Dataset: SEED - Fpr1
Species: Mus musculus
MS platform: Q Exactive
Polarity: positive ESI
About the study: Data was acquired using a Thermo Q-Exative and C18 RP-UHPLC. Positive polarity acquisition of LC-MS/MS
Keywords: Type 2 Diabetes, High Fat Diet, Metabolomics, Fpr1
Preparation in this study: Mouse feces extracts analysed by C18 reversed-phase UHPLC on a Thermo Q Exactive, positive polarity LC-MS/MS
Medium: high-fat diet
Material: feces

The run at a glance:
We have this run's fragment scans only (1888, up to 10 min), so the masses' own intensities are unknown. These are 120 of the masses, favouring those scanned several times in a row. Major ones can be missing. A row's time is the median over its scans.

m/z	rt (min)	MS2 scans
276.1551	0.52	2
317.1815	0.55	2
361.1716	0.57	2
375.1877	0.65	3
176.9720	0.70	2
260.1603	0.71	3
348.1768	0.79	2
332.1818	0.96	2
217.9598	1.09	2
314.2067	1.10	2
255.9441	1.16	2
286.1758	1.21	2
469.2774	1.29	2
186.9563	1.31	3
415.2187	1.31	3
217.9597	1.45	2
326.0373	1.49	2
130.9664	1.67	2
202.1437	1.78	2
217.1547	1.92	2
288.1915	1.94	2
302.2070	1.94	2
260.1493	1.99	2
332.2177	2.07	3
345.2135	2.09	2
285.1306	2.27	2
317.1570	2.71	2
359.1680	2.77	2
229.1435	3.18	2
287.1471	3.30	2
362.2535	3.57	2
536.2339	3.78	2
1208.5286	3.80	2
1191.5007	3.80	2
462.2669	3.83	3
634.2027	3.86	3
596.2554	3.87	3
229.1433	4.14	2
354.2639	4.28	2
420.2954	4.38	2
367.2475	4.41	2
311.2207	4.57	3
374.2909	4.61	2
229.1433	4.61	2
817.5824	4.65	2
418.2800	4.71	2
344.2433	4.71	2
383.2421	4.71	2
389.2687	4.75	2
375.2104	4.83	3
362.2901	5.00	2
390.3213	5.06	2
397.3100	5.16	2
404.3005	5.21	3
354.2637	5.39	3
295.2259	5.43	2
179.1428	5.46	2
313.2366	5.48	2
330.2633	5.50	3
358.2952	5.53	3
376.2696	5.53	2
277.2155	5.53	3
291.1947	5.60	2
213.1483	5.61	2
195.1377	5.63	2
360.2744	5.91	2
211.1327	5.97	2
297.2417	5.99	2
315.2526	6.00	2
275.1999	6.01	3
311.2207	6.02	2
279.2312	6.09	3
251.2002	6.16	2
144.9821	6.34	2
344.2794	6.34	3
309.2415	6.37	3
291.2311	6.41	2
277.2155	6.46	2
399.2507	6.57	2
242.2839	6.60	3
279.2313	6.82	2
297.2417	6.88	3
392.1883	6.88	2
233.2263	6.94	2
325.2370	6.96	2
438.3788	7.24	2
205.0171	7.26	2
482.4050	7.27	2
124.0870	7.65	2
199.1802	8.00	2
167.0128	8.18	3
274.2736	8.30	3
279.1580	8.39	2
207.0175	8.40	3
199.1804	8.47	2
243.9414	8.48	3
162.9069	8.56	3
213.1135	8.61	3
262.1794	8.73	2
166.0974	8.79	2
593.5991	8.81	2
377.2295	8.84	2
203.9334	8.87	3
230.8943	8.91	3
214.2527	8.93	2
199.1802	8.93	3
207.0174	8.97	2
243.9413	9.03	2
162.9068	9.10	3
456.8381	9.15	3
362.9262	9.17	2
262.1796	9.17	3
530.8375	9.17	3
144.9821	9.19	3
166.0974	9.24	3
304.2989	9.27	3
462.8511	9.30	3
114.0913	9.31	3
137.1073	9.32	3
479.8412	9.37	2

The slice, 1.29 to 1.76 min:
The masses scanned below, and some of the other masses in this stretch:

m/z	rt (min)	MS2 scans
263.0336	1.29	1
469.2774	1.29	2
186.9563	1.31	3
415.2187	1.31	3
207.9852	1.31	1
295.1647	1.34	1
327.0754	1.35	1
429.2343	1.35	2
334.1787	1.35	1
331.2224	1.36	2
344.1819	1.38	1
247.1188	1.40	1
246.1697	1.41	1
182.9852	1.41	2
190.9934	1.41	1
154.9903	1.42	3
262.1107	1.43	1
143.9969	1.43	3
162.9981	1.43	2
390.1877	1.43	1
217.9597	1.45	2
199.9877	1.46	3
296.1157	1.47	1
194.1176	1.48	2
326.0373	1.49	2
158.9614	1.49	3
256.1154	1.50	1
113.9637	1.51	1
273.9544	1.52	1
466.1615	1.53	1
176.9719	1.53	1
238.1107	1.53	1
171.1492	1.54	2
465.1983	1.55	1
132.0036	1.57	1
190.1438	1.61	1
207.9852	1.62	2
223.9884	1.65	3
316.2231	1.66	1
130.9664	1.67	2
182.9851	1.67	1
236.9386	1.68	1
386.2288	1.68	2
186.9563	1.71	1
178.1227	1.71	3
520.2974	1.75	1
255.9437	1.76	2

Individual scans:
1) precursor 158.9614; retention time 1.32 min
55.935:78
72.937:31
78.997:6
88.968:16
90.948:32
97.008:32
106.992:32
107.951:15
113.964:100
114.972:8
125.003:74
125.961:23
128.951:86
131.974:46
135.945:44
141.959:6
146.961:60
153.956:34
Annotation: Likely salt cluster ion. Confidence 0.80.

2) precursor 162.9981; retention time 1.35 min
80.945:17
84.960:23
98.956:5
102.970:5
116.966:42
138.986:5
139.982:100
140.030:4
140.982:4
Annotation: Likely inorganic or metal-containing ion. Confidence 0.80.

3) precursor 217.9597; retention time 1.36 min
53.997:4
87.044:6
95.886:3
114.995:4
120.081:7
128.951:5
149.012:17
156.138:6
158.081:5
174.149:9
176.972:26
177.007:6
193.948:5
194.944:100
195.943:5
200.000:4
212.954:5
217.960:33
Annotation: Likely inorganic or metal-containing ion. Confidence 0.80.

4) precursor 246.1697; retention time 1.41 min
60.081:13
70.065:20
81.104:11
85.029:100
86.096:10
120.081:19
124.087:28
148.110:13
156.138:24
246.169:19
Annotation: Ion formula probably C12H24NO4+. Confidence 0.75.
Peaks:
- 60.081 = C3H10N+
- 70.065 = C4H8N+
- 85.029 = C4H5O2+
- 86.096 = C5H12N+
- 120.081 = C8H10N+
- 156.138 = C9H18NO+ loss of C3H6O3
- 246.169 = precursor

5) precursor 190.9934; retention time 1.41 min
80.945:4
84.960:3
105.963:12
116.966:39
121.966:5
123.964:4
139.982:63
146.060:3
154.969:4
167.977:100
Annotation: Likely inorganic or metal-containing ion. Confidence 0.80.

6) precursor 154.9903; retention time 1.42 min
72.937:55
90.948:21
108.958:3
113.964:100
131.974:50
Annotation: Likely inorganic or metal-containing ion. Confidence 0.80.

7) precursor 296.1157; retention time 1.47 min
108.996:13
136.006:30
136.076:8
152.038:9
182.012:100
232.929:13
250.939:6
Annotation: Ion C11H22NO6S+, likely [M+H]+ of C11H21NO6S; structure open. Confidence 0.87. Likely class: Carboxylic acids and derivatives.
Possible structures for C11H21NO6S [M+H]+ (probability):
- 19% CCCCCC(=O)CC(NCCS(=O)(=O)O)C(=O)O (in silico)
- 81% not listed
Peaks:
- 108.996 = C2H5O3S+
- 136.006 = C3H6NO3S+
- 136.076 = C8H10NO+
- 152.038 = C4H10NO3S+
- 182.012 = C4H8NO5S+

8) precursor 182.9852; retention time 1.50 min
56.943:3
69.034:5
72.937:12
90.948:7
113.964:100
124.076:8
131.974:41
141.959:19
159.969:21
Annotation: Likely inorganic or metal-containing ion. Confidence 0.80.

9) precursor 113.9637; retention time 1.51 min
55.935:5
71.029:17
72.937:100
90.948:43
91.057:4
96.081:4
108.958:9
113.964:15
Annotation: Reads as iron adduct ion (FeC2H4NO+). Confidence 0.97.

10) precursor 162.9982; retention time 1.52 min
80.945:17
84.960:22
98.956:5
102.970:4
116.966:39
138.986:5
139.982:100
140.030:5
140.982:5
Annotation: Likely inorganic or metal-containing ion. Confidence 0.80.

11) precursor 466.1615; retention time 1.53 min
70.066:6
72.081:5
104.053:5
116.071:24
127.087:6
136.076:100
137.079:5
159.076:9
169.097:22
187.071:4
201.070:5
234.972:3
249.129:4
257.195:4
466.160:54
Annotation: By mass alone: 159.076 C6H11N2O3+, 127.087 C6H11N2O+, 116.071 C5H10NO2+, 72.081 C4H10N+, 70.066 C4H8N+.

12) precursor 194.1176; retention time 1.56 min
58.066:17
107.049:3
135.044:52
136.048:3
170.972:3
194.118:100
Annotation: Tentatively (4-carboxyphenyl)methyl-trimethylazanium, C[N+](C)(C)Cc1ccc(C(=O)O)cc1 (C11H16NO2, [M]+). Confidence 0.57.
Possible structures for C11H16NO2 [M]+ (probability):
- 57% (4-carboxyphenyl)methyl-trimethylazanium, C[N+](C)(C)Cc1ccc(C(=O)O)cc1
- 6% (3-carboxyphenyl)methyl-trimethylazanium, C[N+](C)(C)Cc1cccc(C(=O)O)c1
- 37% not listed
Peaks:
- 58.066 = C3H8N+
- 107.049 = C7H7O+ loss of C4H9NO
- 135.044 = C8H7O2+ loss of C3H9N
- 194.118 = precursor

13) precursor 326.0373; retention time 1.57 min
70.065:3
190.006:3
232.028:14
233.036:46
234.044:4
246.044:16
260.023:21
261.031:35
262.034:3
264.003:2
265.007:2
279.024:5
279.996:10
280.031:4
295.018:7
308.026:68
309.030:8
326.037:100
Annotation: Likely Urothion, CSc1c(C(O)CO)sc2nc3nc(N)[nH]c(=O)c3nc12 (C11H11N5O3S2, [M+H]+). Confidence 0.77.
Possible structures for C11H11N5O3S2 [M+H]+ (probability):
- 77% Urothion, CSc1c(C(O)CO)sc2nc3nc(N)[nH]c(=O)c3nc12
- 23% not listed
Peaks:
- 70.065 = C4H8N+
- 232.028 = C9H6N5OS+ loss of C2H6O2S
- 233.036 = C9H7N5OS+•
- 234.044 = C9H8N5OS+ loss of C2H4O2S
- 246.044 = C10H8N5OS+ loss of CH4O2S
- 260.023 = C10H6N5O2S+
- 261.031 = C10H7N5O2S+•
- 279.996 = C9H6N5O2S2+ loss of C2H6O
- 280.031 = C10H10N5OS2+ loss of CH2O2
- 295.018 = C10H9N5O2S2+•
- 308.026 = C11H10N5O2S2+ loss of H2O
- 326.037 = precursor

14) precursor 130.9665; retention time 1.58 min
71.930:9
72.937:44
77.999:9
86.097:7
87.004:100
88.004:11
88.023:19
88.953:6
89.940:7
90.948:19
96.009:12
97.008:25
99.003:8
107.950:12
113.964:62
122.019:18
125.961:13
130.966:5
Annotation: Reads as iron adduct ion (FeC2H5NO2+). Confidence 0.97.

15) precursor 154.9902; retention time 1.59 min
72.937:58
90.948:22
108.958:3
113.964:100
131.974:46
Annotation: Likely inorganic or metal-containing ion. Confidence 0.80.

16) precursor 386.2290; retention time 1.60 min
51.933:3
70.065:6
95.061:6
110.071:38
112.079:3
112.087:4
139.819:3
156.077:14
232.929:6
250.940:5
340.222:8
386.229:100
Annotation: Ion formula probably C18H32N3O6+. Confidence 0.62.
Peaks:
- 70.065 = C4H8N+
- 95.061 = C5H7N2+
- 110.071 = C5H8N3+
- 112.087 = C5H10N3+
- 156.077 = C6H10N3O2+
- 340.222 = C17H30N3O4+ loss of CH2O2
- 386.229 = precursor

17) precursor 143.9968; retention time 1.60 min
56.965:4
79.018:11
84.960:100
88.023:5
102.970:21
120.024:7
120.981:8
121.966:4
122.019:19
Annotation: Likely inorganic or metal-containing ion. This scan alone may not settle the call. Confidence 0.71.

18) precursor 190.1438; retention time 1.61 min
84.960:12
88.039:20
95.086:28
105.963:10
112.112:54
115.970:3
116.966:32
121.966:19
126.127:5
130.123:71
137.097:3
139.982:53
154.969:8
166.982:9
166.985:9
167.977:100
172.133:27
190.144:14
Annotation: Ion formula probably C9H20NO3+. This spectrum alone may not be enough to confirm it. Some main peaks are unassigned, so the spectrum may be mixed.

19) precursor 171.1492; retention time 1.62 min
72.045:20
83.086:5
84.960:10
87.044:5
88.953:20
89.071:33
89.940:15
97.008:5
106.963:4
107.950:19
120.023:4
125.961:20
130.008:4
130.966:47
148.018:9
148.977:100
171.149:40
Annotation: Ion formula probably C9H19N2O+. Some main peaks are unassigned, so the spectrum may be mixed.

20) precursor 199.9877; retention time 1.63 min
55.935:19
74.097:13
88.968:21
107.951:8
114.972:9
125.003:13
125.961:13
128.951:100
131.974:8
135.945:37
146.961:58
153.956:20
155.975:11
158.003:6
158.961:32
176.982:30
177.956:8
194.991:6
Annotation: Likely inorganic or metal-containing ion. Confidence 0.80.

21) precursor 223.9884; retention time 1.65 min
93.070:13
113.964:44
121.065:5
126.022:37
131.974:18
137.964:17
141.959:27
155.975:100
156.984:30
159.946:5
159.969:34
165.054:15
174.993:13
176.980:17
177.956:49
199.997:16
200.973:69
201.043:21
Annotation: Likely inorganic or metal-containing ion. Confidence 0.80.

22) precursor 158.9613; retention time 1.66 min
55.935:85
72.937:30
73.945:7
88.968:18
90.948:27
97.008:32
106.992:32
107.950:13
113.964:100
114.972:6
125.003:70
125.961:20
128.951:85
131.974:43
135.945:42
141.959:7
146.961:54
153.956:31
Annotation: Likely salt cluster ion. Confidence 0.80.

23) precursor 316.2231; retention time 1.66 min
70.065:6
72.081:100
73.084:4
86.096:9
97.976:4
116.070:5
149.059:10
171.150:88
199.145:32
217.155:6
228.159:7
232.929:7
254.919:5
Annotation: [M+H]+ of C15H29N3O4; probably CC(C)C(N)C(=O)NC(C(=O)NC(C(=O)O)C(C)C)C(C)C or a near isomer. Confidence 0.70. Likely class: Polypeptides.
Peaks:
- 70.065 = C4H8N+
- 72.081 = C4H10N+
- 86.096 = C5H12N+
- 116.070 = C5H10NO2+
- 149.059 = C9H9O2+
- 171.150 = C9H19N2O+
- 199.145 = C10H19N2O2+
- 217.155 = C10H21N2O3+ loss of C5H9NO
- 228.159 = C12H22NO3+ loss of C3H8N2O

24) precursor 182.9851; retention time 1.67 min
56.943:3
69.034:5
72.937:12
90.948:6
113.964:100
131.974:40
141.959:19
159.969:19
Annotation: Likely inorganic or metal-containing ion. Confidence 0.80.

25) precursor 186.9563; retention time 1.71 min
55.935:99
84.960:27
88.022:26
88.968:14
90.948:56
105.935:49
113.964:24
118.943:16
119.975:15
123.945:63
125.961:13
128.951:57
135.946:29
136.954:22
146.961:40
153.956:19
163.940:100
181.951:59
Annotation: Likely inorganic or metal-containing ion. Confidence 0.80.

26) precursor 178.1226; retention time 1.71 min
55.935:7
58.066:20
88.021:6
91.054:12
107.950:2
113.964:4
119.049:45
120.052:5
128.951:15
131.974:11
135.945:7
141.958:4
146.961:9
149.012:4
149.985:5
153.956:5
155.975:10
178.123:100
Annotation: Ion formula C11H16NO+; adduct and structure open.

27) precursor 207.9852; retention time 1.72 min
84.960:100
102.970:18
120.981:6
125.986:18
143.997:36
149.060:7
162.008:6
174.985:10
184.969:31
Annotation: Likely inorganic or metal-containing ion. Confidence 0.80.

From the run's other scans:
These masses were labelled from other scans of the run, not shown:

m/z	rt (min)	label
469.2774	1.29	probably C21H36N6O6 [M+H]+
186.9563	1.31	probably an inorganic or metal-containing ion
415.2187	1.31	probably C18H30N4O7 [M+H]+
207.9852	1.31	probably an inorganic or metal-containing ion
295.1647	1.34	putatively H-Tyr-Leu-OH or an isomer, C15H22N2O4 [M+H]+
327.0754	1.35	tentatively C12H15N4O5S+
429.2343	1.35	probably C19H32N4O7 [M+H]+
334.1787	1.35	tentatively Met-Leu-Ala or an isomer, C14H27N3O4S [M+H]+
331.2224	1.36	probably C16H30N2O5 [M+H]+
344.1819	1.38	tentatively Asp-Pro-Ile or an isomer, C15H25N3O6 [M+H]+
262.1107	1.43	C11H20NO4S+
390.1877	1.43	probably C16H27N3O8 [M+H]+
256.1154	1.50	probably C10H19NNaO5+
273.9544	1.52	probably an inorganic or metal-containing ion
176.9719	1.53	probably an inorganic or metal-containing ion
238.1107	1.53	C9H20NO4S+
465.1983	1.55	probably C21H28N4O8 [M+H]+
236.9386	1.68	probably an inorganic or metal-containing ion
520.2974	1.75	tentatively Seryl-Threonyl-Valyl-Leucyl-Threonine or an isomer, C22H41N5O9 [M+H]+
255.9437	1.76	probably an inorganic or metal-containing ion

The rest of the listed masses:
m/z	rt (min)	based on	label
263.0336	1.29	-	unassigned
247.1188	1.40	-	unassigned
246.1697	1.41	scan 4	tentatively C12H24NO4+
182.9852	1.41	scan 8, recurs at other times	probably an inorganic or metal-containing ion (perhaps background, or a peak's tail)
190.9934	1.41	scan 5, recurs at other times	probably an inorganic or metal-containing ion (perhaps background, or a peak's tail)
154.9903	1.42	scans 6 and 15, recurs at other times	probably an inorganic or metal-containing ion (perhaps background, or a peak's tail)
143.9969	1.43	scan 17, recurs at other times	probably an inorganic or metal-containing ion (perhaps background, or a peak's tail)
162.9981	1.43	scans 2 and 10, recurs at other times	probably an inorganic or metal-containing ion (perhaps background, or a peak's tail)
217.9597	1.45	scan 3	probably an inorganic or metal-containing ion
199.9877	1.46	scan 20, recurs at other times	probably an inorganic or metal-containing ion (perhaps background, or a peak's tail)
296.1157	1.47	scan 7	probably C11H21NO6S [M+H]+
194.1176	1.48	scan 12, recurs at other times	tentatively (4-carboxyphenyl)methyl-trimethylazanium, C11H16NO2 [M]+, usually a lab contaminant (perhaps background, or a peak's tail)
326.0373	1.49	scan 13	likely Urothion, C11H11N5O3S2 [M+H]+
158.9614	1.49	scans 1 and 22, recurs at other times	probably a salt cluster ion (perhaps background, or a peak's tail)
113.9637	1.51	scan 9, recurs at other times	probably an iron adduct ion (perhaps background, or a peak's tail)
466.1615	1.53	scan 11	unassigned
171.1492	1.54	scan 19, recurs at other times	tentatively C9H19N2O+ (the spectrum may be mixed) (perhaps background, or a peak's tail)
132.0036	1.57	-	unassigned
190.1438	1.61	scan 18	tentatively C9H20NO3+ (the spectrum may be mixed)
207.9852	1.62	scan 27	probably an inorganic or metal-containing ion
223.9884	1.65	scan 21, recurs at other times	probably an inorganic or metal-containing ion (perhaps background, or a peak's tail)
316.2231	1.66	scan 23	likely CC(C)C(N)C(=O)NC(C(=O)NC(C(=O)O)C(C)C)C(C)C or an isomer, C15H29N3O4 [M+H]+
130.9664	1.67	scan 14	probably an iron adduct ion
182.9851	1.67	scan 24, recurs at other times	probably an inorganic or metal-containing ion (perhaps background, or a peak's tail)
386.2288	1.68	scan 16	tentatively C18H32N3O6+
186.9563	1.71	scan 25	probably an inorganic or metal-containing ion
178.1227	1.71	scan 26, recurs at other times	probably C11H16NO+ (perhaps background, or a peak's tail)